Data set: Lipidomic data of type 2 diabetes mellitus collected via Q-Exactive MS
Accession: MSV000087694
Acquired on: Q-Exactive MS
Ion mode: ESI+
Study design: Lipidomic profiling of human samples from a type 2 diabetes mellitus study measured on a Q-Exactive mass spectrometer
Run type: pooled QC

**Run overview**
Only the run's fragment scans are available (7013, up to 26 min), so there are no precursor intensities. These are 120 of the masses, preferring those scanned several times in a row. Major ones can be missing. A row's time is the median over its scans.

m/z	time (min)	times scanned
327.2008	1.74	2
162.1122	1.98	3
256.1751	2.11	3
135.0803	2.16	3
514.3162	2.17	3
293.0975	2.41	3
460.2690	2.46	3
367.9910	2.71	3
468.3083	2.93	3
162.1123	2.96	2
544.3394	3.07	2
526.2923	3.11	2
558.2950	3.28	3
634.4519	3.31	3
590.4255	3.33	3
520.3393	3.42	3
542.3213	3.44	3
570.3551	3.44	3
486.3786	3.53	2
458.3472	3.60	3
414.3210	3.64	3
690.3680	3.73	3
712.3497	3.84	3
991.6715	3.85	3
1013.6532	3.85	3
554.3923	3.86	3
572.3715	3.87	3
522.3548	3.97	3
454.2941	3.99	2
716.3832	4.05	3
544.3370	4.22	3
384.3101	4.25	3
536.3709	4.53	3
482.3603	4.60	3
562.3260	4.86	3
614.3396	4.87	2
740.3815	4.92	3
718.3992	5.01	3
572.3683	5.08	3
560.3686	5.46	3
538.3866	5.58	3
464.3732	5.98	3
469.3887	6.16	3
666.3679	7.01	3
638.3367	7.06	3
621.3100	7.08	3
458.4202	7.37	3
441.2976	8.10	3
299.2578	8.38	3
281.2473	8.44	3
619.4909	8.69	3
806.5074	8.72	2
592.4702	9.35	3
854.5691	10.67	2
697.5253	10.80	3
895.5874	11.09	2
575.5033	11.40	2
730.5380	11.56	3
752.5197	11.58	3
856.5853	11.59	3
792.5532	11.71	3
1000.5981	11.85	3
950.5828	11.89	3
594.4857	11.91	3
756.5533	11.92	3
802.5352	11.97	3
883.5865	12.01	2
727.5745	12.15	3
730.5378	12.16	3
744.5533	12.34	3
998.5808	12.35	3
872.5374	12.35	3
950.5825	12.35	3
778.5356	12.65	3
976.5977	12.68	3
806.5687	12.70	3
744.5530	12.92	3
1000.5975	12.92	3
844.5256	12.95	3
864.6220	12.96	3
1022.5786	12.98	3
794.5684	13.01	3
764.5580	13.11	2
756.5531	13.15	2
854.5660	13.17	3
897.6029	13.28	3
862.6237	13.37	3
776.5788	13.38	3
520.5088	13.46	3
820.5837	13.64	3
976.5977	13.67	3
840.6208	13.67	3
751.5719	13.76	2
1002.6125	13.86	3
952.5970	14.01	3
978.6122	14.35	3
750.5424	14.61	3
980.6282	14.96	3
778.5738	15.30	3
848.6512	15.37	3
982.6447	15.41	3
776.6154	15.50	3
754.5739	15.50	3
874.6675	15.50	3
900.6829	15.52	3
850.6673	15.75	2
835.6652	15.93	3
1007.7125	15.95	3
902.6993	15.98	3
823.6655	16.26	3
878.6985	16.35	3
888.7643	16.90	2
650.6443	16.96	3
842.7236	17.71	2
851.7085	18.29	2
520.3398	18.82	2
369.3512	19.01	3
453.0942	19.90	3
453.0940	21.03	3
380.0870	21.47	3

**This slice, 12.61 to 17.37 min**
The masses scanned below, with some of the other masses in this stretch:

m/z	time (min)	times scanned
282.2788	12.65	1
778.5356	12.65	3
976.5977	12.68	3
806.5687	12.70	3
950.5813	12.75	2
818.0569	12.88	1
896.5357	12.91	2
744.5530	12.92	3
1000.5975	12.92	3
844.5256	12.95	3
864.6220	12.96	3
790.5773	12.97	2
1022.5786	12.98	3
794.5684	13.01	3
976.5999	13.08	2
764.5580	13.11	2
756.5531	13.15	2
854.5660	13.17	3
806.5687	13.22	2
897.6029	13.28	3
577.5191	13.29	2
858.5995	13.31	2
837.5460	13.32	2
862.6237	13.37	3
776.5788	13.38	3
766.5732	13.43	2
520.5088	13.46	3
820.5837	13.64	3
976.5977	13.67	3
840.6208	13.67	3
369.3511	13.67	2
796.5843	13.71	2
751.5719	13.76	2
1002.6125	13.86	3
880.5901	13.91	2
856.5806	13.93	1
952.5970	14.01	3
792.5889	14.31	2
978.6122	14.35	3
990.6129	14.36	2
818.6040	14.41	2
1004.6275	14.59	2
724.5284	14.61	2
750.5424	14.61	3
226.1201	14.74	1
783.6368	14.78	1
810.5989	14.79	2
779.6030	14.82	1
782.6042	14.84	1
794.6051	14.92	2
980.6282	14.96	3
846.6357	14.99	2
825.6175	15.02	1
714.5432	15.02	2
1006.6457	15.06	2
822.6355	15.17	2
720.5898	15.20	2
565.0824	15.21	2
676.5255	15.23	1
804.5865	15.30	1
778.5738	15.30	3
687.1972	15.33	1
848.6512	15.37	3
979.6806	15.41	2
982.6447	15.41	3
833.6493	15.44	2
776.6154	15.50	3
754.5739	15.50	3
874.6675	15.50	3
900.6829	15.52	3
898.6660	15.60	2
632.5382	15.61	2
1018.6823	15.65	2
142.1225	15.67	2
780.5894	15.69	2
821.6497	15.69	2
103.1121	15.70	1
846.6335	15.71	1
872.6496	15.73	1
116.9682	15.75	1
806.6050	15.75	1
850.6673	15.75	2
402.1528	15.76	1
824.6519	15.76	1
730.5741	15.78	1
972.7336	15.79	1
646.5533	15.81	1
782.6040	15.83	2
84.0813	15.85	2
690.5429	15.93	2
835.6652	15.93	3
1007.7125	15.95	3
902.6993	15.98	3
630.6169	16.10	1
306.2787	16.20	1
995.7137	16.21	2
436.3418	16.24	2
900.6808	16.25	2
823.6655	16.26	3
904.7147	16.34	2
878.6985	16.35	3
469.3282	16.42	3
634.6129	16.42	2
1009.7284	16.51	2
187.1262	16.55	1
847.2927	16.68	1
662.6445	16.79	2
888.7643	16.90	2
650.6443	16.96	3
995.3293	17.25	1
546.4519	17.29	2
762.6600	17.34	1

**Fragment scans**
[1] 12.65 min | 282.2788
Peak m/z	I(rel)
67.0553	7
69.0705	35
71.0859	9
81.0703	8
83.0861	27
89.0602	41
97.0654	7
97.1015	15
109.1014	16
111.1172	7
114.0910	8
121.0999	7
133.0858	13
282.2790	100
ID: Composition C18H36NO+; not identified further. Estimated probability 1.00.
Annotated peaks: 67.0553 C5H7+; 69.0705 C5H9+; 71.0859 C5H11+; 81.0703 C6H9+; 83.0861 C6H11+ loss of C12H25NO; 97.0654 C6H9O+ loss of C12H27N; 97.1015 C7H13+ loss of C11H23NO; 109.1014 C8H13+ loss of C10H23NO; 111.1172 C8H15+ loss of C10H21NO; 114.0910 C6H12NO+ loss of C12H24; 282.2790 C18H36NO+ precursor

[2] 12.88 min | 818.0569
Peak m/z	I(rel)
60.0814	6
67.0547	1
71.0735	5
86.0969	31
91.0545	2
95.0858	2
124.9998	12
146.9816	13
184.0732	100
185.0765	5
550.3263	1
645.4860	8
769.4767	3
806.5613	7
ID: Low-mass fragments fit 86.0969 C5H12N+, 60.0814 C3H10N+.

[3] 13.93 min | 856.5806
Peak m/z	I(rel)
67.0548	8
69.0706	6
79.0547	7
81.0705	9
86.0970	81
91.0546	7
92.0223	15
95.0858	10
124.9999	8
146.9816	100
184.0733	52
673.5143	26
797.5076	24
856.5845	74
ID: Likely the lipid PC 40:6 (C48H84NO8P, [M+Na]+). Estimated probability 0.88.
Annotated peaks: 67.0548 C5H7+; 69.0706 C5H9+; 79.0547 C6H7+; 81.0705 C6H9+; 86.0970 C5H12N+; 91.0546 C7H7+; 95.0858 C7H11+; 146.9816 C2H5NaO4P+; 856.5845 C48H84NNaO8P+ precursor

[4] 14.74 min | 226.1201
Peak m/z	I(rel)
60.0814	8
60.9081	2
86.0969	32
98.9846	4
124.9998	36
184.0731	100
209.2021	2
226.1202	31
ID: Ion formula probably C8H21NO4P+. This spectrum alone may not be enough to confirm it. Estimated probability 0.78.
Annotated peaks: 60.0814 C3H10N+ loss of C5H11O4P; 86.0969 C5H12N+ loss of C3H9O4P; 124.9998 C2H6O4P+ loss of C6H15N; 184.0731 C5H15NO4P+ loss of C3H6; 226.1202 C8H21NO4P+ precursor

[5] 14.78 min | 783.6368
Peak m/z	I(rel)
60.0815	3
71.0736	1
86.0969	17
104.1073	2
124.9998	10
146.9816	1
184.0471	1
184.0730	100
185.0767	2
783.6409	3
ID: Level 3: SM 40:3;O2 | C45H87N2O6P | [M+H]+.
Annotated peaks: 86.0969 C5H12N+; 124.9998 C2H6O4P+; 184.0730 C5H15NO4P+; 783.6409 C45H88N2O6P+ precursor

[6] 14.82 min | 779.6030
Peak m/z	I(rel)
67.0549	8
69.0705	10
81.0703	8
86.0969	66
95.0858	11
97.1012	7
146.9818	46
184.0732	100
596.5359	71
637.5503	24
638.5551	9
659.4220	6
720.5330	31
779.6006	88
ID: Losses from the precursor: C3H9N to 720.5330. Low-mass fragments fit 97.1012 C7H13+, 95.0858 C7H11+, 86.0969 C5H12N+, 81.0703 C6H9+, 69.0705 C5H9+, 67.0549 C5H7+.

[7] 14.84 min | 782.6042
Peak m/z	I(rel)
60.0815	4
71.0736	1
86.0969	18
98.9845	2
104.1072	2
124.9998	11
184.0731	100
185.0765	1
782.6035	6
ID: Ion formula probably C45H85NO7P+. Estimated probability 0.85.
Annotated peaks: 86.0969 C5H12N+; 124.9998 C2H6O4P+; 184.0731 C5H15NO4P+; 782.6035 C45H85NO7P+ precursor

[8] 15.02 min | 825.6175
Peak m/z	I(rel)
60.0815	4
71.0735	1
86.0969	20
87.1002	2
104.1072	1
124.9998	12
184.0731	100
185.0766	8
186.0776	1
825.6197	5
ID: Ion formula probably C47H87NO8P+.

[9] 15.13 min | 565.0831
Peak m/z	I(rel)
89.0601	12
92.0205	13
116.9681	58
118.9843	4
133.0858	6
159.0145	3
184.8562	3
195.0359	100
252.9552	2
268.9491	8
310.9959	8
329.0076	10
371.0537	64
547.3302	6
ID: Low-mass fragments fit 133.0858 C6H13O3+, 89.0601 C4H9O2+.

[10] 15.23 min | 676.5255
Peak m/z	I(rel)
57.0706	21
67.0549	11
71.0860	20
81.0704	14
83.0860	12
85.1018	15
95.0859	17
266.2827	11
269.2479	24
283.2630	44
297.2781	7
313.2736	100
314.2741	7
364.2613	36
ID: Ion C37H75NO7P+, likely [M+H]+ of C37H74NO7P; structure open. Estimated probability 0.99. Class: Glycerophospholipids.
Annotated peaks: 57.0706 C4H9+; 67.0549 C5H7+; 71.0860 C5H11+; 81.0704 C6H9+; 83.0860 C6H11+; 85.1018 C6H13+; 95.0859 C7H11+; 269.2479 C17H33O2+; 283.2630 C18H35O2+; 313.2736 C19H37O3+; 364.2613 C18H39NO4P+

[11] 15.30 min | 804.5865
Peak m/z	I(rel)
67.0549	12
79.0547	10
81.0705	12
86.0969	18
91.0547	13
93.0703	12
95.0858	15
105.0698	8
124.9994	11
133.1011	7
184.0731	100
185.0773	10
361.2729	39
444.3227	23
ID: Precursor ion composition C47H83NO7P+; no structure assigned.
Annotated peaks: 67.0549 C5H7+; 79.0547 C6H7+; 81.0705 C6H9+; 86.0969 C5H12N+; 91.0547 C7H7+; 93.0703 C7H9+; 95.0858 C7H11+; 105.0698 C8H9+; 124.9994 C2H6O4P+; 133.1011 C10H13+; 184.0731 C5H15NO4P+

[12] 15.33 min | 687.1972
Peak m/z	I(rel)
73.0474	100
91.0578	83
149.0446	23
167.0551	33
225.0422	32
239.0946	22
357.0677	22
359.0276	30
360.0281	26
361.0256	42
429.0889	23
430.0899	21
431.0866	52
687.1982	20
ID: Low-mass fragments fit 149.0446 C5H9O5+.

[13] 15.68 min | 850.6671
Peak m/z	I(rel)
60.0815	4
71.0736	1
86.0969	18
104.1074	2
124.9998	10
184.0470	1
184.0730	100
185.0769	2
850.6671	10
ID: Lipid: PC O-42:5 (C50H92NO7P, [M+H]+).
Annotated peaks: 86.0969 C5H12N+; 124.9998 C2H6O4P+; 184.0730 C5H15NO4P+; 850.6671 C50H93NO7P+ precursor

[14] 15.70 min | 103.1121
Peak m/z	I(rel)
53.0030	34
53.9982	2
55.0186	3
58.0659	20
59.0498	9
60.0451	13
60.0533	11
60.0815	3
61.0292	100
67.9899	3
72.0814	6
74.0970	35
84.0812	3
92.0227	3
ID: Low-mass fragments fit 74.0970 C4H12N+, 72.0814 C4H10N+.

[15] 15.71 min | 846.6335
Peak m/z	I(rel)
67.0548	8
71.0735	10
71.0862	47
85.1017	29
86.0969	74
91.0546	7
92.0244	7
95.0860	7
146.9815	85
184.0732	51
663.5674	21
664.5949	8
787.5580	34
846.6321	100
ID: Ion formula probably C48H90NNaO7P+. Estimated probability 0.58.
Annotated peaks: 67.0548 C5H7+; 71.0862 C5H11+; 85.1017 C6H13+; 86.0969 C5H12N+; 91.0546 C7H7+; 95.0860 C7H11+; 146.9815 C2H5NaO4P+; 846.6321 C48H90NNaO7P+ precursor

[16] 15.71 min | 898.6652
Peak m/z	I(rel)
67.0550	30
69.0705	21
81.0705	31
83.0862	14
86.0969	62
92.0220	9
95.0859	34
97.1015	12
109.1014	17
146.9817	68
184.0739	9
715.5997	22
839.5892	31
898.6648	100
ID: Likely the lipid PC O-44:6 (C52H94NO7P, [M+Na]+). This ion alone may not settle the call. Estimated probability 0.89.
Annotated peaks: 67.0550 C5H7+; 69.0705 C5H9+; 81.0705 C6H9+; 83.0862 C6H11+; 86.0969 C5H12N+; 95.0859 C7H11+; 97.1015 C7H13+; 109.1014 C8H13+; 146.9817 C2H5NaO4P+; 898.6648 C52H94NNaO7P+ precursor

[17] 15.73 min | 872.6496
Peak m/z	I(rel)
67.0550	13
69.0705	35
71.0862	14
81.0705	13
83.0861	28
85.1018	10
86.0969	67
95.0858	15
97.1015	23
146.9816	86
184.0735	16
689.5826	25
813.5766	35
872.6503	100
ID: Elutes with scan 13, and together they fit one molecule, C50H92NO7P, as [M+H]+ there and [M+Na]+ here. The ion is then C50H92NNaO7P+.
Annotated peaks: 67.0550 C5H7+; 69.0705 C5H9+; 71.0862 C5H11+; 81.0705 C6H9+; 83.0861 C6H11+; 85.1018 C6H13+; 86.0969 C5H12N+; 95.0858 C7H11+; 97.1015 C7H13+; 146.9816 C2H5NaO4P+; 813.5766 C47H83NaO7P+ loss of C3H9N; 872.6503 C50H92NNaO7P+ precursor

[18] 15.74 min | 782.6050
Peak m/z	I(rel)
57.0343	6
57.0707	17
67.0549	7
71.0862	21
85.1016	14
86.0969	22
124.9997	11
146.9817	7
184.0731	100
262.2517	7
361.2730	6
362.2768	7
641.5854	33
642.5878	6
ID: Ion formula probably C45H85NO7P+. Estimated probability 0.73. Class: Glycerophospholipids. A better scan would help confirm this.
Annotated peaks: 57.0343 C3H5O+; 57.0707 C4H9+; 67.0549 C5H7+; 71.0862 C5H11+; 85.1016 C6H13+; 86.0969 C5H12N+; 124.9997 C2H6O4P+; 184.0731 C5H15NO4P+

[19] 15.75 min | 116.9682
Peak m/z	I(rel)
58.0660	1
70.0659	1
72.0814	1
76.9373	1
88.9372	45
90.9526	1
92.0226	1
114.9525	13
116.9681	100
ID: Reads as inorganic or metal-containing ion. Estimated probability 0.80.

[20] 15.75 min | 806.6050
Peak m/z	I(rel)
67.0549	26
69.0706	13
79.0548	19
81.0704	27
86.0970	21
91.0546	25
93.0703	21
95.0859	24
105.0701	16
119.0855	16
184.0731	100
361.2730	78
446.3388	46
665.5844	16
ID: Ion formula probably C47H85NO7P+. Estimated probability 0.89.
Annotated peaks: 67.0549 C5H7+; 69.0706 C5H9+; 79.0548 C6H7+; 81.0704 C6H9+; 86.0970 C5H12N+; 91.0546 C7H7+; 93.0703 C7H9+; 95.0859 C7H11+; 105.0701 C8H9+; 119.0855 C9H11+; 184.0731 C5H15NO4P+; 446.3388 C28H46O4+•

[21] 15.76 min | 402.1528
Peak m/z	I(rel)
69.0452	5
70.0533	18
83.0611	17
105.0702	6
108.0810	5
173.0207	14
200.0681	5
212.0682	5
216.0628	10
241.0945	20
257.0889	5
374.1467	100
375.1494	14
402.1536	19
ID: Low-mass fragments fit 108.0810 C7H10N+, 105.0702 C8H9+.

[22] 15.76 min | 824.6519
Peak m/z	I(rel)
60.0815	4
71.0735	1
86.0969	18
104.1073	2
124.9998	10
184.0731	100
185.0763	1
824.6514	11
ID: Level 3: PC O-40:4 | C48H90NO7P | [M+H]+.
Annotated peaks: 86.0969 C5H12N+; 124.9998 C2H6O4P+; 184.0731 C5H15NO4P+; 824.6514 C48H91NO7P+ precursor

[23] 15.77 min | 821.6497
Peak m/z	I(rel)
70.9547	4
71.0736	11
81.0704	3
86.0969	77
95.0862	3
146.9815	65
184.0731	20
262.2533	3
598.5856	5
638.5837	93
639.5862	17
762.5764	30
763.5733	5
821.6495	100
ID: Composition C46H91N2NaO6P+; not identified further. Estimated probability 0.99. Class: Sphingolipids.
Annotated peaks: 86.0969 C5H12N+; 146.9815 C2H5NaO4P+; 763.5733 C42H81N2NaO6P+ loss of C4H10; 821.6495 C46H91N2NaO6P+ precursor

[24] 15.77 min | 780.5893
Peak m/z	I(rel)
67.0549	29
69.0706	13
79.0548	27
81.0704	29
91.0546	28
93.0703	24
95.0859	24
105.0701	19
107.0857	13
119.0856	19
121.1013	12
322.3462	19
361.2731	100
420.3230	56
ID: Composition C45H83NO7P+; not identified further. Estimated probability 1.00. Class: Glycerophospholipids.
Annotated peaks: 67.0549 C5H7+; 69.0706 C5H9+; 79.0548 C6H7+; 81.0704 C6H9+; 91.0546 C7H7+; 93.0703 C7H9+; 95.0859 C7H11+; 105.0701 C8H9+; 107.0857 C8H11+; 119.0856 C9H11+; 121.1013 C9H13+

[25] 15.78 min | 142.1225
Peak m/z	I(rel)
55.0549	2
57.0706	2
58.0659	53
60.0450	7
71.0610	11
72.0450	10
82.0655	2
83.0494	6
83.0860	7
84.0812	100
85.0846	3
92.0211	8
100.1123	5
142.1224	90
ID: Ion C8H16NO+, likely [M+H]+ of C8H15NO; structure open. Estimated probability 0.72.
Annotated peaks: 58.0659 C3H8N+ loss of C5H8O; 60.0450 C2H6NO+ loss of C6H10; 72.0450 C3H6NO+ loss of C5H10; 83.0494 C5H7O+ loss of C3H9N; 83.0860 C6H11+ loss of C2H5NO; 84.0812 C5H10N+ loss of C3H6O; 100.1123 C6H14N+ loss of C2H2O; 142.1224 C8H16NO+ precursor

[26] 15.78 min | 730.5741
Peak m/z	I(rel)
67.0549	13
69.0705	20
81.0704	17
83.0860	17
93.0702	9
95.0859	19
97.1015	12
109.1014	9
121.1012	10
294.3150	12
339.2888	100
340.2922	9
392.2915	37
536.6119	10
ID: Composition C41H81NO7P+; not identified further.

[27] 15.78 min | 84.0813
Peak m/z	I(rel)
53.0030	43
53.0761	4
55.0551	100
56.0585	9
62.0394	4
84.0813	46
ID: Ion formula probably C5H10N+. Estimated probability 0.85.
Annotated peaks: 55.0551 C4H7+ loss of CH3N; 84.0813 C5H10N+ precursor

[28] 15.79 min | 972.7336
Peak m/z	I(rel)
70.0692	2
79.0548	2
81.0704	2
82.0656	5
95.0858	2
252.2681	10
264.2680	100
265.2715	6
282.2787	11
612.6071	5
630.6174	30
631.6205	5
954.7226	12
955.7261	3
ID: Composition C54H102NO13+; not identified further.

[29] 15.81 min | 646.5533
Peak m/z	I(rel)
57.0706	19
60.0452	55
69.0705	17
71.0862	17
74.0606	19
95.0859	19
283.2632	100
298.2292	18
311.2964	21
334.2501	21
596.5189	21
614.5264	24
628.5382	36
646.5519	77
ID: Low-mass fragments fit 95.0859 C7H11+, 74.0606 C3H8NO+, 71.0862 C5H11+, 69.0705 C5H9+.

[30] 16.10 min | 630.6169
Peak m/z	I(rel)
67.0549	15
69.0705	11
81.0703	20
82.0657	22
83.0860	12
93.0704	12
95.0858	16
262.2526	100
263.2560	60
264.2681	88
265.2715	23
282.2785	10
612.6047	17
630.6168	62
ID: Composition C42H80NO2+; not identified further.

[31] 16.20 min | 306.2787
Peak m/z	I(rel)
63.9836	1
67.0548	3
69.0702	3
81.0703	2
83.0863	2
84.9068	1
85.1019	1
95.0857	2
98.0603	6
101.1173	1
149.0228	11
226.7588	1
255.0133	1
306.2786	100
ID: Composition C20H36NO+; not identified further. Estimated probability 0.93.
Annotated peaks: 67.0548 C5H7+; 69.0702 C5H9+; 81.0703 C6H9+; 83.0863 C6H11+; 85.1019 C6H13+; 95.0857 C7H11+; 98.0603 C5H8NO+; 306.2786 C20H36NO+ precursor

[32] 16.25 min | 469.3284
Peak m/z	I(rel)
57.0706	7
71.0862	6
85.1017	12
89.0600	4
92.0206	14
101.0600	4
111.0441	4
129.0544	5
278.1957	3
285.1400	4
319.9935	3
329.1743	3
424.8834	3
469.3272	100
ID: Low-mass fragments fit 129.0544 C6H9O3+, 111.0441 C6H7O2+, 101.0600 C5H9O2+, 89.0600 C4H9O2+, 85.1017 C6H13+, 71.0862 C5H11+.

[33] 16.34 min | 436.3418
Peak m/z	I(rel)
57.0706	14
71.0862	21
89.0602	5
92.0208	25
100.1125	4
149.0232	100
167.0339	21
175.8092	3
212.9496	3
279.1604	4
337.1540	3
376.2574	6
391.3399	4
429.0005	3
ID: Ion C26H46NO4+, likely [M+NH4]+ of C26H42O4; structure open. Estimated probability 0.89. Class: Benzene and substituted derivatives.
Candidates for C26H42O4 [M+NH4]+, with the chance of each: Dinonyl phthalate, CCCCCCCCCOC(=O)c1ccccc1C(=O)OCCCCCCCCC (11%); Octyl decyl phthalate, CCCCCCCCCCOC(=O)c1ccccc1C(=O)OCCCCCCCC (5%); 1-O-heptyl 2-O-undecyl benzene-1,2-dicarboxylate, CCCCCCCCCCCOC(=O)c1ccccc1C(=O)OCCCCCCC (4%); bis(2-ethylheptyl) benzene-1,2-dicarboxylate, CCCCCC(CC)COC(=O)c1ccccc1C(=O)OCC(CC)CCCCC (3%); something else (77%)
Annotated peaks: 57.0706 C4H9+; 71.0862 C5H11+; 149.0232 C8H5O3+; 167.0339 C8H7O4+

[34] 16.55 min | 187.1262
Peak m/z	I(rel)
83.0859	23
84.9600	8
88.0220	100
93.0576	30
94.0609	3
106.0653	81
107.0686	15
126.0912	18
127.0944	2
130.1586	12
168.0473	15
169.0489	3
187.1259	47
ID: [M+H]+ of C9H18N2S; a weak lead is 3-cyclohexyl-1,1-dimethylthiourea, CN(C)C(=S)NC1CCCCC1 or something close to it. Estimated probability 0.52.
Candidates for C9H18N2S [M+H]+, with the chance of each: 3-cyclohexyl-1,1-dimethylthiourea, CN(C)C(=S)NC1CCCCC1 (36%); something else (64%)
Annotated peaks: 83.0859 C6H11+ loss of C3H8N2S; 88.0220 C3H6NS+ loss of C6H13N; 93.0576 C6H7N+•; 187.1259 C9H19N2S+ precursor

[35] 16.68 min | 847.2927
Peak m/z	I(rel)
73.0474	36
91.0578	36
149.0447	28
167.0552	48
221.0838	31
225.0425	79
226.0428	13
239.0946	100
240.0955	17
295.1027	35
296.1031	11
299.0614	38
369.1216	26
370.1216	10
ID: Reads as siloxane background ion. Estimated probability 0.95.

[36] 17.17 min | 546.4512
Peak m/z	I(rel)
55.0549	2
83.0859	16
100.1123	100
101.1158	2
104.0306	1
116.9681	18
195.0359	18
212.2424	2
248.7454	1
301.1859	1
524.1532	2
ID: Ranked ion formulas (unconfirmed): C34H60NO4+ 0.88. If C34H60NO4+: peaks explained: 100.1123 C6H14N+, 83.0859 C6H11+.

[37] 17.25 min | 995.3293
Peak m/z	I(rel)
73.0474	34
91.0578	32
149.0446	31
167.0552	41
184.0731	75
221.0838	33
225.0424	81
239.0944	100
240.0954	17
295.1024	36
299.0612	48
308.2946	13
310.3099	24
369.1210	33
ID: Reads as siloxane background ion. Estimated probability 0.95.

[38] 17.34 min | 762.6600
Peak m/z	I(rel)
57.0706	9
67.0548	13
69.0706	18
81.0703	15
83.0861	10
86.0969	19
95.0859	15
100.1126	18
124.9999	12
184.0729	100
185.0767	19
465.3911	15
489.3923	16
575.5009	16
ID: Low-mass fragments fit 100.1126 C6H14N+, 95.0859 C7H11+, 86.0969 C5H12N+, 83.0861 C6H11+, 81.0703 C6H9+, 67.0548 C5H7+.

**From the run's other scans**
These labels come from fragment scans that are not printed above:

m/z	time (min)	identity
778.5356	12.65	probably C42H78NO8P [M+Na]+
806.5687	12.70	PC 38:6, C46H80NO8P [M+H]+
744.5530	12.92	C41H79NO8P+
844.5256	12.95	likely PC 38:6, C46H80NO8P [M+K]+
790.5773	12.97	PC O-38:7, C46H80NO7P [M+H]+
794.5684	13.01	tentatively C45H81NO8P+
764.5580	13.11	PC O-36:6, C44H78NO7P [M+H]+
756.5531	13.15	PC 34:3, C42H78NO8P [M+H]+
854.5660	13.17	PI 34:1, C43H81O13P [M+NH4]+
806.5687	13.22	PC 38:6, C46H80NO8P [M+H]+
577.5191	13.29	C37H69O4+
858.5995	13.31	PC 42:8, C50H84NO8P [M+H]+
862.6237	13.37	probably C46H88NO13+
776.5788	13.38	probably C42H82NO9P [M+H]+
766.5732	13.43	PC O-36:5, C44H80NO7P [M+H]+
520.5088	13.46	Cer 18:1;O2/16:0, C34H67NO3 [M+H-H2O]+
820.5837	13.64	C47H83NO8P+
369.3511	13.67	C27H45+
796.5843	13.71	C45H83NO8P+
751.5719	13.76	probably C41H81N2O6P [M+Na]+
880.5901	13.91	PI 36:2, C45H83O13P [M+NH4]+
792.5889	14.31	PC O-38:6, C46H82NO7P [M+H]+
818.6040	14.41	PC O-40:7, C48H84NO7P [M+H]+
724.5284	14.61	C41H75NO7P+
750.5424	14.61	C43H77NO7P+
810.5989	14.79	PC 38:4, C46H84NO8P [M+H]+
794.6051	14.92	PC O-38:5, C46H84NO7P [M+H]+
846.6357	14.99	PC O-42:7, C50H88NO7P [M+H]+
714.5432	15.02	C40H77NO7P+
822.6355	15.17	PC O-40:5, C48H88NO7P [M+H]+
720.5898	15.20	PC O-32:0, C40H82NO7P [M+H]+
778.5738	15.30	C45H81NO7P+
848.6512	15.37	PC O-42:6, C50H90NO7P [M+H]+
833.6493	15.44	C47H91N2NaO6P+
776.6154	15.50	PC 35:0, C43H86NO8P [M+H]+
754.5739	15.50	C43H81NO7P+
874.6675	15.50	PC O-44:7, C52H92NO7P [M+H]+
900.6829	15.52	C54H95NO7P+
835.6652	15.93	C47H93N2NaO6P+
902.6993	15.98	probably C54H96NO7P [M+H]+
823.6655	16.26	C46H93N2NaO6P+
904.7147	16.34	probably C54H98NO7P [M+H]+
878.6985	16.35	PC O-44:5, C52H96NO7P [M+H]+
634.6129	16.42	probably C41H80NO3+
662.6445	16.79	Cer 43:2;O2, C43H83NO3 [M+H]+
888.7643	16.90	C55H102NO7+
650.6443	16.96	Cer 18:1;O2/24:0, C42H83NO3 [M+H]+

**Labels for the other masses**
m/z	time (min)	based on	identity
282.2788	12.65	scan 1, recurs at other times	C18H36NO+ (perhaps background, or a peak's tail)
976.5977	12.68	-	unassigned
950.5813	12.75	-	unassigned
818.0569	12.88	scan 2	unassigned
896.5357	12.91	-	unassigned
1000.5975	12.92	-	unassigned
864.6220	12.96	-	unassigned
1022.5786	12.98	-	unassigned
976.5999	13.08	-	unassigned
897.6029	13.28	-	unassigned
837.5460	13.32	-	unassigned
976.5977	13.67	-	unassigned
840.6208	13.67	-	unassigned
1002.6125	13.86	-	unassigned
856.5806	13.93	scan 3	likely PC 40:6, C48H84NO8P [M+Na]+
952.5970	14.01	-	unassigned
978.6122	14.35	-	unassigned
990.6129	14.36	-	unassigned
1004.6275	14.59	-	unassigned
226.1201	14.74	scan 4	tentatively C8H21NO4P+
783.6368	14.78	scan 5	SM 40:3;O2, C45H87N2O6P [M+H]+
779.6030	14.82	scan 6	unassigned
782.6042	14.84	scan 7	tentatively C45H85NO7P+
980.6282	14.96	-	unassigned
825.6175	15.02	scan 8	perhaps an isotope peak of C47H87NO8P+
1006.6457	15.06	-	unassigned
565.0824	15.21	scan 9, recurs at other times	unassigned (perhaps background, or a peak's tail)
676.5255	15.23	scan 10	probably C37H74NO7P [M+H]+
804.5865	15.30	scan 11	C47H83NO7P+
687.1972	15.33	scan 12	unassigned
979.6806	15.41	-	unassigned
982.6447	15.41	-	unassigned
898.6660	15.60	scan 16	likely PC O-44:6, C52H94NO7P [M+Na]+
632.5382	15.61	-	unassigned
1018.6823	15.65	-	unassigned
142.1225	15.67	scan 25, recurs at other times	probably C8H15NO [M+H]+ (perhaps background, or a peak's tail)
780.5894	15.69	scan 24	C45H83NO7P+
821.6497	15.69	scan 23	C46H91N2NaO6P+
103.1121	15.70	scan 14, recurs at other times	unassigned (perhaps background, or a peak's tail)
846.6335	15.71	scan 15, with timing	probably [M+Na]+ of the molecule that gives 824.6519 (PC O-40:4)
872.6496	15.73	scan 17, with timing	probably [M+Na]+ of the molecule that gives 850.6673 (PC O-42:5)
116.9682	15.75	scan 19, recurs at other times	probably an inorganic or metal-containing ion (perhaps background, or a peak's tail)
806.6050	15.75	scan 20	tentatively C47H85NO7P+
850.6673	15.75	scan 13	PC O-42:5, C50H92NO7P [M+H]+
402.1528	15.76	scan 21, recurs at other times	unassigned (perhaps background, or a peak's tail)
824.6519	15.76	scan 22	PC O-40:4, C48H90NO7P [M+H]+
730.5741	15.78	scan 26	probably C41H81NO7P+
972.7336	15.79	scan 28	probably C54H102NO13+
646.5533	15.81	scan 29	unassigned
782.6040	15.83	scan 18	tentatively C45H85NO7P+
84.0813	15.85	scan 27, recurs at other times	tentatively C5H10N+ (perhaps background, or a peak's tail)
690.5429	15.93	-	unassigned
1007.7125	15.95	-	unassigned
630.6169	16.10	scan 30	probably C42H80NO2+
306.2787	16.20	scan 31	C20H36NO+
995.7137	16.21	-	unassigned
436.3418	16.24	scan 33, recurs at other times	probably C26H42O4 [M+NH4]+ (perhaps background, or a peak's tail)
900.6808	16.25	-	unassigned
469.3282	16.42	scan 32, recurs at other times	unassigned (perhaps background, or a peak's tail)
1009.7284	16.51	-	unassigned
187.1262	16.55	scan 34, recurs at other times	tentatively 3-cyclohexyl-1,1-dimethylthiourea or an isomer, C9H18N2S [M+H]+ (perhaps background, or a peak's tail)
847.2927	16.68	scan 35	probably a siloxane background ion
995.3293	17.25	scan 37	probably a siloxane background ion
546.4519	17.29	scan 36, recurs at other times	unassigned (perhaps background, or a peak's tail)
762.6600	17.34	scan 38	unassigned

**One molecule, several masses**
- At 15.75 min, 2 masses probably come from one molecule, PC O-42:5 (C50H92NO7P): 850.6673 [M+H]+ and 872.6496 [M+Na]+.
- At 15.76 min, 2 masses probably come from one molecule, PC O-40:4 (C48H90NO7P): 824.6519 [M+H]+ and 846.6335 [M+Na]+.